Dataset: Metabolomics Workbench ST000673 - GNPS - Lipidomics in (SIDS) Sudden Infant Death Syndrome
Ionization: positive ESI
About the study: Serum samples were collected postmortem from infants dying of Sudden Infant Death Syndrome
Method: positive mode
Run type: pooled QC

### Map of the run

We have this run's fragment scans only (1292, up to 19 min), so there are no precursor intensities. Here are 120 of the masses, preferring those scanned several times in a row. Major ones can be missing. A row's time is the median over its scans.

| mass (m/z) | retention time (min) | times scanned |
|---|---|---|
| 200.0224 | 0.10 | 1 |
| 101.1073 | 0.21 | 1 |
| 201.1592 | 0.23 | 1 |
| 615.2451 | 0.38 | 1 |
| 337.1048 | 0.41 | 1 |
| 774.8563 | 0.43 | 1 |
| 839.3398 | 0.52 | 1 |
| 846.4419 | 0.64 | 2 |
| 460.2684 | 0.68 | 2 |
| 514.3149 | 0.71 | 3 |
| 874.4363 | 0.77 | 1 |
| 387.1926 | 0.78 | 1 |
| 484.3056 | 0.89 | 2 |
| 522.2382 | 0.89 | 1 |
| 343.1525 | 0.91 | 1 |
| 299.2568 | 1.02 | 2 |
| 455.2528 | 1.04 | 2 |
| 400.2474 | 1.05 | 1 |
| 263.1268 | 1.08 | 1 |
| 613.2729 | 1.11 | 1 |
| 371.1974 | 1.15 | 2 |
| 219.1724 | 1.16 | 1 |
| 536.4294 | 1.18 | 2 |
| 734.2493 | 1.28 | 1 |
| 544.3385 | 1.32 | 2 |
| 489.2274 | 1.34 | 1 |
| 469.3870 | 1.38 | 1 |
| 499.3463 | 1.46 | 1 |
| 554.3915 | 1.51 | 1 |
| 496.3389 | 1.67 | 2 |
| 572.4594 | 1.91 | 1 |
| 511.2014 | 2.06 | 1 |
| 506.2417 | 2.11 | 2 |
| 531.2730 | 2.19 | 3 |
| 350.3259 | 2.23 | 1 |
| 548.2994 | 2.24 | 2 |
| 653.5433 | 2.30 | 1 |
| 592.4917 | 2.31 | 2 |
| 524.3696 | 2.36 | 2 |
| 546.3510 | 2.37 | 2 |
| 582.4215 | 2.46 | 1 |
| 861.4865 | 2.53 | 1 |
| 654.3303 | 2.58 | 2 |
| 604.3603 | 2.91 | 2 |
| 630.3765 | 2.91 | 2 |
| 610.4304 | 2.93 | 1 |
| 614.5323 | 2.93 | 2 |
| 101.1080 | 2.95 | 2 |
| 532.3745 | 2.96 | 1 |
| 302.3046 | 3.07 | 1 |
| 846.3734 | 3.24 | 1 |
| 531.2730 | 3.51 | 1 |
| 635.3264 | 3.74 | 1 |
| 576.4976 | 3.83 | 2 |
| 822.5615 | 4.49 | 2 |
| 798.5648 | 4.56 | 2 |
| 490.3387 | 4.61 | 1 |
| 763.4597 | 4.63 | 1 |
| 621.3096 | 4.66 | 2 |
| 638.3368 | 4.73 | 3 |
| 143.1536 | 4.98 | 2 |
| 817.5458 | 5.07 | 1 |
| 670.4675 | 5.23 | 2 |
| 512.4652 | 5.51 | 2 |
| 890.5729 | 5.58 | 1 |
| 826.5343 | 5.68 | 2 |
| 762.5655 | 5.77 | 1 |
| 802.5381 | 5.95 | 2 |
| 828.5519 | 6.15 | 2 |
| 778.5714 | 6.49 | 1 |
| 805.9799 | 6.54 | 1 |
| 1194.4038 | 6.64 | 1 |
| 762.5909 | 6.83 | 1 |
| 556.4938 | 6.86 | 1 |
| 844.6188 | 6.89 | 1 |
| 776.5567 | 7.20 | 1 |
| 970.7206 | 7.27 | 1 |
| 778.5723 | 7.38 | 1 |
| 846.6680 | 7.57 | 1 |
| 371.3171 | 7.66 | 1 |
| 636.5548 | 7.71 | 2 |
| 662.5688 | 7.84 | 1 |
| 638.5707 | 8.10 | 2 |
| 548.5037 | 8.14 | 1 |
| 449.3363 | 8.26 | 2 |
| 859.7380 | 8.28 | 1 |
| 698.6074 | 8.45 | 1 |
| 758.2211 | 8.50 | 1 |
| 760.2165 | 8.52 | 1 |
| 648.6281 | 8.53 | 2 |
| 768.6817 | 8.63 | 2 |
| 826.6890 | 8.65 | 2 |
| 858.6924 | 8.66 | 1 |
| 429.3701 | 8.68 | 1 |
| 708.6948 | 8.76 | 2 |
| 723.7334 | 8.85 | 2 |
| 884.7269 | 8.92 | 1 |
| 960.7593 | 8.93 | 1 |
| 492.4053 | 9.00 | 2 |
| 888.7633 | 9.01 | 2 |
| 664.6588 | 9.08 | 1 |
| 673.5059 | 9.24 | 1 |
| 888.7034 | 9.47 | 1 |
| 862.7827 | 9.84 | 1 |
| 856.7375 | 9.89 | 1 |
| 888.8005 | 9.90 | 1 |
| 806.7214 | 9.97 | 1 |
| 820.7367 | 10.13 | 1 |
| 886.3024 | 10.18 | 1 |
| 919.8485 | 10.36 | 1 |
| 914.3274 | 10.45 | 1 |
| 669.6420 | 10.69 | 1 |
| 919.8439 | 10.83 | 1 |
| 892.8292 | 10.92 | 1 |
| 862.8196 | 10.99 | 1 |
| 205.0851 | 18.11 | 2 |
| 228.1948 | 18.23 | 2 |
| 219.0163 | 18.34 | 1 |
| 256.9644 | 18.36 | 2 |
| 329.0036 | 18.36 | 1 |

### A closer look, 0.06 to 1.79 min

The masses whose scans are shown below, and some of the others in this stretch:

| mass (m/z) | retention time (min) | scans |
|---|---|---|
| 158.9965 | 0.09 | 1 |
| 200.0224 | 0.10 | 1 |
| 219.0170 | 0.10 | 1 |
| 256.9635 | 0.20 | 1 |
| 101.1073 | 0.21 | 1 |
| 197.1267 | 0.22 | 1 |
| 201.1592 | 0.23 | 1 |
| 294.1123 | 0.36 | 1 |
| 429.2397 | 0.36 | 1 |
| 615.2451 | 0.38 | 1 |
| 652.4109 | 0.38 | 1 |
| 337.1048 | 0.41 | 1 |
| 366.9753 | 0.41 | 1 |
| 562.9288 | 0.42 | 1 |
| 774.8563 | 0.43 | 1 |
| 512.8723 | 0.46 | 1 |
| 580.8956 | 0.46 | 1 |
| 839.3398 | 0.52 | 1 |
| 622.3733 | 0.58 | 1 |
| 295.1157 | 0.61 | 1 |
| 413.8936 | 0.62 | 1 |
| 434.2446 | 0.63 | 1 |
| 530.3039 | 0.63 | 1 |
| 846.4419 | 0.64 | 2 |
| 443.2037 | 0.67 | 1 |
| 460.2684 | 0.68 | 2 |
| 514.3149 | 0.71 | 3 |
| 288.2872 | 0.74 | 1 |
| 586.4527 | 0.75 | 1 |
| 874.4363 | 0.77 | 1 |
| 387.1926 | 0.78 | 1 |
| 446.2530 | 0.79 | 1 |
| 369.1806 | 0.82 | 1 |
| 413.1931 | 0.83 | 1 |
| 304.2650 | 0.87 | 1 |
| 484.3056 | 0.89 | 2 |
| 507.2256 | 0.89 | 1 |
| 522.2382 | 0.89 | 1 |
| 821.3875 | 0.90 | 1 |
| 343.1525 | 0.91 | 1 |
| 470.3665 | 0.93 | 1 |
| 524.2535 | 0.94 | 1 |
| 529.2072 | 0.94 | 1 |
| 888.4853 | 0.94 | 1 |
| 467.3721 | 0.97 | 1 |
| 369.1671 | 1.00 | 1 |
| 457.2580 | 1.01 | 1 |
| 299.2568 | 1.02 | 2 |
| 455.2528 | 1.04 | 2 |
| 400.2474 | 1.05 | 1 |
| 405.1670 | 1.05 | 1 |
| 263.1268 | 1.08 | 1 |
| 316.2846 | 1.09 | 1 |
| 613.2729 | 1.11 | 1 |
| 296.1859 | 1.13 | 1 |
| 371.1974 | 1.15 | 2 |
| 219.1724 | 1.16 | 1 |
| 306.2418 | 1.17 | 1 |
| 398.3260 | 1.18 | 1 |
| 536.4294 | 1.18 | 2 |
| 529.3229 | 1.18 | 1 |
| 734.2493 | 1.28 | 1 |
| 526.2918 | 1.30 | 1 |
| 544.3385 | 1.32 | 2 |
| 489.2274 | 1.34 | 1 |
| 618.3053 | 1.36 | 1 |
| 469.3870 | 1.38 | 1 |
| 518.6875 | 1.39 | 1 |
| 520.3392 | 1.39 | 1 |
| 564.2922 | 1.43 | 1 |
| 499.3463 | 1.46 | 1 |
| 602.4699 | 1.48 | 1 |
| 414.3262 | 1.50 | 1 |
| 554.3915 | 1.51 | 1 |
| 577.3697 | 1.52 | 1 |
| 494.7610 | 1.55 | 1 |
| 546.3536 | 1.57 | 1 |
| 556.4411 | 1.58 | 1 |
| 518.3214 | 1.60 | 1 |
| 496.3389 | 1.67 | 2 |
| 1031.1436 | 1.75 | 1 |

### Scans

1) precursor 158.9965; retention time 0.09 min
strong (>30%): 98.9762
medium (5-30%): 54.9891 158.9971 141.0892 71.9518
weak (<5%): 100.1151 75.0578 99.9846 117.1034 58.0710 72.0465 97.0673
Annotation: Likely inorganic or metal-containing ion.

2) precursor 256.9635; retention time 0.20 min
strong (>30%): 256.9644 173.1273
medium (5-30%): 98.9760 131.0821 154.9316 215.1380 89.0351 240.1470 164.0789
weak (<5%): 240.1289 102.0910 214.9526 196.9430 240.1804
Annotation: Likely inorganic or metal-containing ion.

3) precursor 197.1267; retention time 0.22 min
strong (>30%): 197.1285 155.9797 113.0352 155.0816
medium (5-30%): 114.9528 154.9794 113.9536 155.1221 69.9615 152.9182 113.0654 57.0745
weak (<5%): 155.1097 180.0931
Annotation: Likely formula C10H16N2O2 ([M+H]+, ion C10H17N2O2+).

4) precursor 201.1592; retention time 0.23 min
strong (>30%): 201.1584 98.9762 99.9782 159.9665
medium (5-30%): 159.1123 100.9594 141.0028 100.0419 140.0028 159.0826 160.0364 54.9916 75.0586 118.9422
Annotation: Mass differences fit C3H6 to 159.1123.

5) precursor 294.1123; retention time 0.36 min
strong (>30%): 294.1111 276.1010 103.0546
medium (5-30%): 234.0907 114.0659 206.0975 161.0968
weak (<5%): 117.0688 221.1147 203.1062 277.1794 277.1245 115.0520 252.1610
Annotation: oxaprozin, C18H15NO3, [M+H]+, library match (level 2). SMILES c1ccccc1-c1nc(CCC(=O)O)oc1-c1ccccc1.
Fragment ions: 294.1111: precursor | 276.1010: C18H14NO2+ (H2O lost) | 234.0907: C16H12NO+ (C2H4O2 lost) | 117.0688: C9H9+ (C9H7NO3 lost) | 103.0546: C8H7+ (C10H9NO3 lost)

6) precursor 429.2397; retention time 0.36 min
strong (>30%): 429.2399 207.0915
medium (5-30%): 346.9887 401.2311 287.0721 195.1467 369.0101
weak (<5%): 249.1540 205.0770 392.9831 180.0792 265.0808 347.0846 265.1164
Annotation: Ion formula probably C25H29N6O+.
Fragment ions: 429.2399: precursor | 207.0915: C14H11N2+ | 205.0770: C14H9N2+ | 195.1467: C9H17N5+•

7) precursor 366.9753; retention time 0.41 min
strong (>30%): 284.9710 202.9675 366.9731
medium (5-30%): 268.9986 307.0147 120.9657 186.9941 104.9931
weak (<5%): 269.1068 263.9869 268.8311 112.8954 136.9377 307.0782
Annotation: Likely inorganic or metal-containing ion.

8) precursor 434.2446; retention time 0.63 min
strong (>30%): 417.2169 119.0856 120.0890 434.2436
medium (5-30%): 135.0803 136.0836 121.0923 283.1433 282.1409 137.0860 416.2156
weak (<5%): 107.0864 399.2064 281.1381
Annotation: Fragments with one fitting formula: 119.0856 C9H11+. Candidate ion formulas, none certain: C26H32N3O3+, score 0.24.

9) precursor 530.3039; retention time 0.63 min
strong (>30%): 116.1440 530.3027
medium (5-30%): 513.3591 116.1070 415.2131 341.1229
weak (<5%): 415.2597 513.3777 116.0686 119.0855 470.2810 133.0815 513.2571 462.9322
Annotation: Fragments with one fitting formula: 116.1440 C7H18N+, 116.1070 C6H14NO+.

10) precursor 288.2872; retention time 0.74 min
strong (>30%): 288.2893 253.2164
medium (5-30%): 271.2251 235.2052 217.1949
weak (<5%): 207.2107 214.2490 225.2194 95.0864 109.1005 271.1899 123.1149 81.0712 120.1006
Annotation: Ion formula probably C17H38NO2+.

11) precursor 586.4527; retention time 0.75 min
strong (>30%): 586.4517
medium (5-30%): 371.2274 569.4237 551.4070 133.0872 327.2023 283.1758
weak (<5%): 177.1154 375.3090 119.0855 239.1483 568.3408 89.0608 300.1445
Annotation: Fragments with one fitting formula: 119.0855 C9H11+.

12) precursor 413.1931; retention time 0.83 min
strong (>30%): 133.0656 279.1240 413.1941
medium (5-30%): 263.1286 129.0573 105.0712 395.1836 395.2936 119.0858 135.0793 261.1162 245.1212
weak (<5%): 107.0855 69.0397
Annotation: Likely formula C24H28O6 ([M+H]+, ion C24H29O6+).
Fragment ions: 413.1941: precursor | 395.1836: C24H27O5+ (H2O lost) | 279.1240: C15H19O5+ (C9H10O lost) | 263.1286: C15H19O4+ (C9H10O2 lost) | 133.0656: C9H9O+ | 119.0858: C9H11+ | 107.0855: C8H11+

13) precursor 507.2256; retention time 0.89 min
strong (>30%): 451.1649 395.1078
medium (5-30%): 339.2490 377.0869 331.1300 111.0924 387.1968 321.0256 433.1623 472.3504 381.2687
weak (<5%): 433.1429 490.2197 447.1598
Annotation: Mass differences fit C4H8 to 451.1649. Fragments with one fitting formula: 111.0924 C6H11N2+.

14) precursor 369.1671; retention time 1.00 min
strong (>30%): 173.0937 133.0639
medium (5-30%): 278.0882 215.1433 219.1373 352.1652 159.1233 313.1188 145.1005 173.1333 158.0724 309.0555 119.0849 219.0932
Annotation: Ion formula probably C20H26NaO5+.
Fragment ions: 352.1652: C20H25NaO4+• | 219.1373: C14H19O2+ (C6H7NaO3 lost) | 215.1433: C15H19O+ (C5H7NaO4 lost) | 173.1333: C13H17+ (C7H9NaO5 lost) | 173.0937: C10H14NaO+ (C10H12O4 lost) | 158.0724: C11H10O+• | 145.1005: C11H13+ | 133.0639: C9H9O+ | 119.0849: C9H11+

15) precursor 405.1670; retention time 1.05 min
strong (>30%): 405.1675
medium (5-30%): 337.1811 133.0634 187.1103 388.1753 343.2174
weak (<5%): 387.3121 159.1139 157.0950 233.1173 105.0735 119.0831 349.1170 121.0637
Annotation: Ion formula probably C23H26NaO5+. This ion alone may not settle the call.

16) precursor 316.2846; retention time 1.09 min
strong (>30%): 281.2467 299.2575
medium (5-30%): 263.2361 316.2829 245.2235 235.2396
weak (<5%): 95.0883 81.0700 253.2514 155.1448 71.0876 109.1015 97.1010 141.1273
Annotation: Likely formula C18H34O3 ([M+NH4]+, ion C18H38NO3+). Likely class: Fatty Acyls.
Chance of each structure for C18H34O3 [M+NH4]+: 10-Oxooctadecanoic acid, CCCCCCCCC(=O)CCCCCCCCC(=O)O (0.19) | FA 18:1+1O, CCCCCCCCC1OC1CCCCCCCC(=O)O (0.13) | 9-Oxooctadecanoic acid, CCCCCCCCCC(=O)CCCCCCCC(=O)O (0.10) | 8-oxo-octadecanoic acid, CCCCCCCCCCC(=O)CCCCCCC(=O)O (0.03) | 12-Oxooctadecanoic acid, CCCCCCC(=O)CCCCCCCCCCC(=O)O (0.03) | other (0.52)
Fragment ions: 316.2829: precursor | 299.2575: C18H35O3+ (NH3 lost) | 281.2467: C18H33O2+ (H2O + NH3 lost) | 263.2361: C18H31O+ (2 H2O + NH3 lost)

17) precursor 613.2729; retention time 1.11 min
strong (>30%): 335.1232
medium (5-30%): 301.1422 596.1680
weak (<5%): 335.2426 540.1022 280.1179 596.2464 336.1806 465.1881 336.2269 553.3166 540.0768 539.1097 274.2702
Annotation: Candidate ion formulas, none certain: C32H41N2O10+, score 0.19.

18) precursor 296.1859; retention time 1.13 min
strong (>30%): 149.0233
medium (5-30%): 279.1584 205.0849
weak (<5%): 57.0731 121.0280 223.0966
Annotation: Dibutyl phthalate, CCCCOC(=O)c1ccccc1C(=O)OCCCC or a close isomer (C16H22O4, [M+NH4]+).
Fragment ions: 279.1584: C16H23O4+ (NH3 lost) | 149.0233: C8H5O3+

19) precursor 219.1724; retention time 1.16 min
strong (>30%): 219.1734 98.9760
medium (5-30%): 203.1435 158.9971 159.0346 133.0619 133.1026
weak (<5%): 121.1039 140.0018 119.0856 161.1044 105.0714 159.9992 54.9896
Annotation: Composition C15H23O+; not identified further. A better scan would help confirm this.

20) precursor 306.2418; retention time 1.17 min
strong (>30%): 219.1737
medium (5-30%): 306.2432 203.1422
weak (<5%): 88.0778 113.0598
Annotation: Composition C19H32NO2+; not identified further. Likely class: Benzene and substituted derivatives.
Fragment ions: 306.2432: precursor | 219.1737: C15H23O+ (C4H9NO lost) | 203.1422: C14H19O+ (C5H13NO lost)

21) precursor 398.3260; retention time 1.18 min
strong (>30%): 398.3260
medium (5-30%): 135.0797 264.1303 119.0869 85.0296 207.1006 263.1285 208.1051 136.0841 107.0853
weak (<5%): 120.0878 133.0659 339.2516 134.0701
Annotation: Ion formula probably C23H44NO4+.

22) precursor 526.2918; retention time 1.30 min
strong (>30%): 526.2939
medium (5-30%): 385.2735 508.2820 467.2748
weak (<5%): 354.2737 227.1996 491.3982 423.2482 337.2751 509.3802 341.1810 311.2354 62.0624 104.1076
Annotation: Level 3: LPE 22:6 | C27H44NO7P | [M+H]+.
Fragment ions: 526.2939: precursor | 508.2820: C27H43NO6P+ (H2O lost) | 423.2482: C20H40O7P+ (C7H5N lost) | 385.2735: C25H37O3+ (C2H8NO4P lost) | 337.2751: C21H37O3+ (C6H8NO4P lost) | 227.1996: C14H27O2+

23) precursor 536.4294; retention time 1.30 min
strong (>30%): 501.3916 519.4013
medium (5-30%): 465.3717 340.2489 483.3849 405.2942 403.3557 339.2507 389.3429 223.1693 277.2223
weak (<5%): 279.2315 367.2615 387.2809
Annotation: Likely formula C32H54O5 ([M+NH4]+, ion C32H58NO5+).
Fragment ions: 519.4013: C32H55O5+ (NH3 lost) | 501.3916: C32H53O4+ (H2O + NH3 lost) | 483.3849: C32H51O3+ (2 H2O + NH3 lost) | 465.3717: C32H49O2+ | 403.3557: C27H47O2+ (C5H11NO3 lost) | 389.3429: C26H45O2+ (C6H13NO3 lost) | 340.2489: C19H34NO4+ (C13H24O lost) | 339.2507: C20H35O4+ (C12H23NO lost) | 279.2315: C18H31O2+ | 223.1693: C14H23O2+

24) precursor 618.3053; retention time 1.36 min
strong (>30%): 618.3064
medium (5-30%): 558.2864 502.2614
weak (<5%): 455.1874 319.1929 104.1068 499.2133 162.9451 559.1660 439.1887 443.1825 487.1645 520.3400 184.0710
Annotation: Mass differences fit C2H4O2 to 558.2864. Fragments with one fitting formula: 104.1068 C5H14NO+. Commonly read as 104.1068 (choline), though other structures fit.

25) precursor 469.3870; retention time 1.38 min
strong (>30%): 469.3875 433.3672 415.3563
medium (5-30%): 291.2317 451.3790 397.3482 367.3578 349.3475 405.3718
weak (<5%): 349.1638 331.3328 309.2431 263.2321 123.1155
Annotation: Composition C28H53O5+; not identified further.
Fragment ions: 469.3875: precursor | 451.3790: C28H51O4+ (H2O lost) | 433.3672: C28H49O3+ (2 H2O lost) | 415.3563: C28H47O2+ (3 H2O lost) | 405.3718: C27H49O2+ (CH2O2 + H2O lost) | 397.3482: C28H45O+ | 367.3578: C24H47O2+ (C4H6O3 lost) | 349.3475: C24H45O+ (C4H8O4 lost)

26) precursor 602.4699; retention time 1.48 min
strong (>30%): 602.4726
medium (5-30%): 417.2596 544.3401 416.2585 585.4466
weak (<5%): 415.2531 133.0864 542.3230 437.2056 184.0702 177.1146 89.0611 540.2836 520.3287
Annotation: Mass differences fit NH3 to 585.4466. Fragments with one fitting formula: 133.0864 C6H13O3+. Commonly read as 133.0864 (polyethylene glycol unit), though other structures fit.

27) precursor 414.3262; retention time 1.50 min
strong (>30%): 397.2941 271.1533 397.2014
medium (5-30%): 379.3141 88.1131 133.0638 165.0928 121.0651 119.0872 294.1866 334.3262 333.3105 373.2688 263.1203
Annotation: Fragments with one fitting formula: 121.0651 C8H9O+.

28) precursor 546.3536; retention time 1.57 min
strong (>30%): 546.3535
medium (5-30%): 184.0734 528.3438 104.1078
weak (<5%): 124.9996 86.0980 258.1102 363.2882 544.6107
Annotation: lysophosphatidylcholine; LPC 20:3; C28H52NO7P; [M+H]+.
Fragment ions: 546.3535: precursor | 528.3438: C28H51NO6P+ (H2O lost) | 184.0734: C5H15NO4P+ | 124.9996: C2H6O4P+ | 104.1078: C5H14NO+

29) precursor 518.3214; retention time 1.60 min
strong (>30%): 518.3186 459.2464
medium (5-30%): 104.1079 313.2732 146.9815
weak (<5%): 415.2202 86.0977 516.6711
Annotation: LPC 16:0, C24H50NO7P, [M+Na]+ (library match). The spectrum gives chain length, not branching or attachment site.
Fragment ions: 518.3186: precursor | 459.2464: C21H41NaO7P+ (C3H9N lost) | 313.2732: C19H37O3+ | 146.9815: C2H5NaO4P+

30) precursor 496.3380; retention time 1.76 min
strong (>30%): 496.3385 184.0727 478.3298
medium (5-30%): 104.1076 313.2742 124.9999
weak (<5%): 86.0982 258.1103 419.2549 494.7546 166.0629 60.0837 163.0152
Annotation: Comes out with scan 29, and the two masses fit one molecule, C24H50NO7P, as [M+Na]+ there and [M+H]+ here. [M+H]+ of LPC 16:0, C24H50NO7P (rule-based lipid annotation).
Fragment ions: 496.3385: precursor | 478.3298: C24H49NO6P+ (H2O lost) | 419.2549: C21H40O6P+ | 313.2742: C19H37O3+ (C5H14NO4P lost) | 258.1103: C8H21NO6P+ | 184.0727: C5H15NO4P+ | 166.0629: C5H13NO3P+ | 124.9999: C2H6O4P+ | 104.1076: C5H14NO+

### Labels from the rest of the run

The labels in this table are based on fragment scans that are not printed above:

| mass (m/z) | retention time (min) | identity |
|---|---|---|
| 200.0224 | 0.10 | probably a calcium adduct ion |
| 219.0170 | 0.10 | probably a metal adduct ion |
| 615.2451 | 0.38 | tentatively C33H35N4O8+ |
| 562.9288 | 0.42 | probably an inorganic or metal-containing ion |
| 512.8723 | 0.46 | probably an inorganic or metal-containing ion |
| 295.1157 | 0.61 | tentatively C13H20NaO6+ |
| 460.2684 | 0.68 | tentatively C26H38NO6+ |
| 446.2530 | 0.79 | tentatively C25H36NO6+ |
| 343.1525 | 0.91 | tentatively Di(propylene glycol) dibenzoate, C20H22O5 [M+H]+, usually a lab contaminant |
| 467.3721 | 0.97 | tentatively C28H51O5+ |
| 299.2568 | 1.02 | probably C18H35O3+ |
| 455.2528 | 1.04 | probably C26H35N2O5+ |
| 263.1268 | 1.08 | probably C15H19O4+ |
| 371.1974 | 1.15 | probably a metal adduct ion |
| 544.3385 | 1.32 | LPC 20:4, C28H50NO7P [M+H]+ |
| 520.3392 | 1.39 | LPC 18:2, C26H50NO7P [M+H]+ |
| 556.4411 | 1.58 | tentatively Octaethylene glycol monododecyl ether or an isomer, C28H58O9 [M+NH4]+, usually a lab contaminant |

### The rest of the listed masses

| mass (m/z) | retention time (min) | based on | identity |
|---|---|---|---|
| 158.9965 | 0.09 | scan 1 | probably an inorganic or metal-containing ion |
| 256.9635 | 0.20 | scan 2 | probably an inorganic or metal-containing ion |
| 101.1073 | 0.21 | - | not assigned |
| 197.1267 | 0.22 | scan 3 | probably C10H16N2O2 [M+H]+ |
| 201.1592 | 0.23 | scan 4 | not assigned |
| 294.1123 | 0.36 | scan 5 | putatively oxaprozin, C18H15NO3 [M+H]+ |
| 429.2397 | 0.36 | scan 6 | tentatively C25H29N6O+ |
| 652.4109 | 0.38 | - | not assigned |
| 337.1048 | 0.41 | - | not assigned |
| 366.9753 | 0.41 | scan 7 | probably an inorganic or metal-containing ion |
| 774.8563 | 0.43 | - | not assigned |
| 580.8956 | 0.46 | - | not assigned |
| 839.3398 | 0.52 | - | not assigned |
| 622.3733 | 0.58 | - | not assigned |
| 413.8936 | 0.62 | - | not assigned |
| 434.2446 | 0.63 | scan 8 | not assigned |
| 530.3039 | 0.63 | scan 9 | not assigned |
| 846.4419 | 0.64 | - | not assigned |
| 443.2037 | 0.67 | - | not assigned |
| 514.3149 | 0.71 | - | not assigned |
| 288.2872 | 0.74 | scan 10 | tentatively C17H38NO2+ |
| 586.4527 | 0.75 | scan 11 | not assigned |
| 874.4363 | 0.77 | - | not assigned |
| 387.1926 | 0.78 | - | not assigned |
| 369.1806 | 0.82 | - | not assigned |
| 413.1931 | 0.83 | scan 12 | probably C24H28O6 [M+H]+ |
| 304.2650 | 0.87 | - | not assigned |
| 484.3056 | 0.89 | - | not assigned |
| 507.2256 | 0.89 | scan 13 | not assigned |
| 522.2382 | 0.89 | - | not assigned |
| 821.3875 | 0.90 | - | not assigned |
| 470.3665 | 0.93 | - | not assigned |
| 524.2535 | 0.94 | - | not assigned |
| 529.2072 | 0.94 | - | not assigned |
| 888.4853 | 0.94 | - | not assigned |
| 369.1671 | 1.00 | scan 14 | tentatively C20H26NaO5+ |
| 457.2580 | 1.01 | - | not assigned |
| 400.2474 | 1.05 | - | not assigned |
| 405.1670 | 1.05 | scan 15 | tentatively C23H26NaO5+ |
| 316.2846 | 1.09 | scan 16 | probably C18H34O3 [M+NH4]+ |
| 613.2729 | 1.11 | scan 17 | not assigned |
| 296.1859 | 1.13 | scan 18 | Dibutyl phthalate or an isomer, C16H22O4 [M+NH4]+, usually a lab contaminant |
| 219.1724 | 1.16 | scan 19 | probably C15H23O+ |
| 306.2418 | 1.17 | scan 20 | C19H32NO2+ |
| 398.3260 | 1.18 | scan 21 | tentatively C23H44NO4+ |
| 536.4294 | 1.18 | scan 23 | probably C32H54O5 [M+NH4]+ |
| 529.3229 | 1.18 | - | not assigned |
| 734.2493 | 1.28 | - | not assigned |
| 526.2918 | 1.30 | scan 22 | LPE 22:6, C27H44NO7P [M+H]+ |
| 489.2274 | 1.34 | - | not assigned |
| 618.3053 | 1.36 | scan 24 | not assigned |
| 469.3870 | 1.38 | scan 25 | C28H53O5+ |
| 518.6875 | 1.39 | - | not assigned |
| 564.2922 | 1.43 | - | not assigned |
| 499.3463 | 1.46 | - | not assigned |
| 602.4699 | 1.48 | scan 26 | not assigned |
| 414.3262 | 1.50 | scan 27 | not assigned |
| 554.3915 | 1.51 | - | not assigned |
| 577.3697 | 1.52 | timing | probably [M+K]+ of the molecule that gives 556.4411 (tentatively Octaethylene glycol monododecyl ether or an isomer), usually a lab contaminant |
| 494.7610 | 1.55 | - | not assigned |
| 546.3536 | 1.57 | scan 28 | LPC 20:3, C28H52NO7P [M+H]+ |
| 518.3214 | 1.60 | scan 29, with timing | probably [M+Na]+ of the molecule that gives 496.3389 (LPC 16:0) |
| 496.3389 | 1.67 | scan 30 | LPC 16:0, C24H50NO7P [M+H]+ |
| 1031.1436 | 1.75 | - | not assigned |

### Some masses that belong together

- At 1.58 min, 2 masses probably come from one molecule, tentatively Octaethylene glycol monododecyl ether or an isomer (C28H58O9), usually a lab contaminant: 556.4411 [M+NH4]+ and 577.3697 [M+K]+.
- At 1.67 min, 2 masses probably come from one molecule, LPC 16:0 (C24H50NO7P): 496.3389 [M+H]+ and 518.3214 [M+Na]+.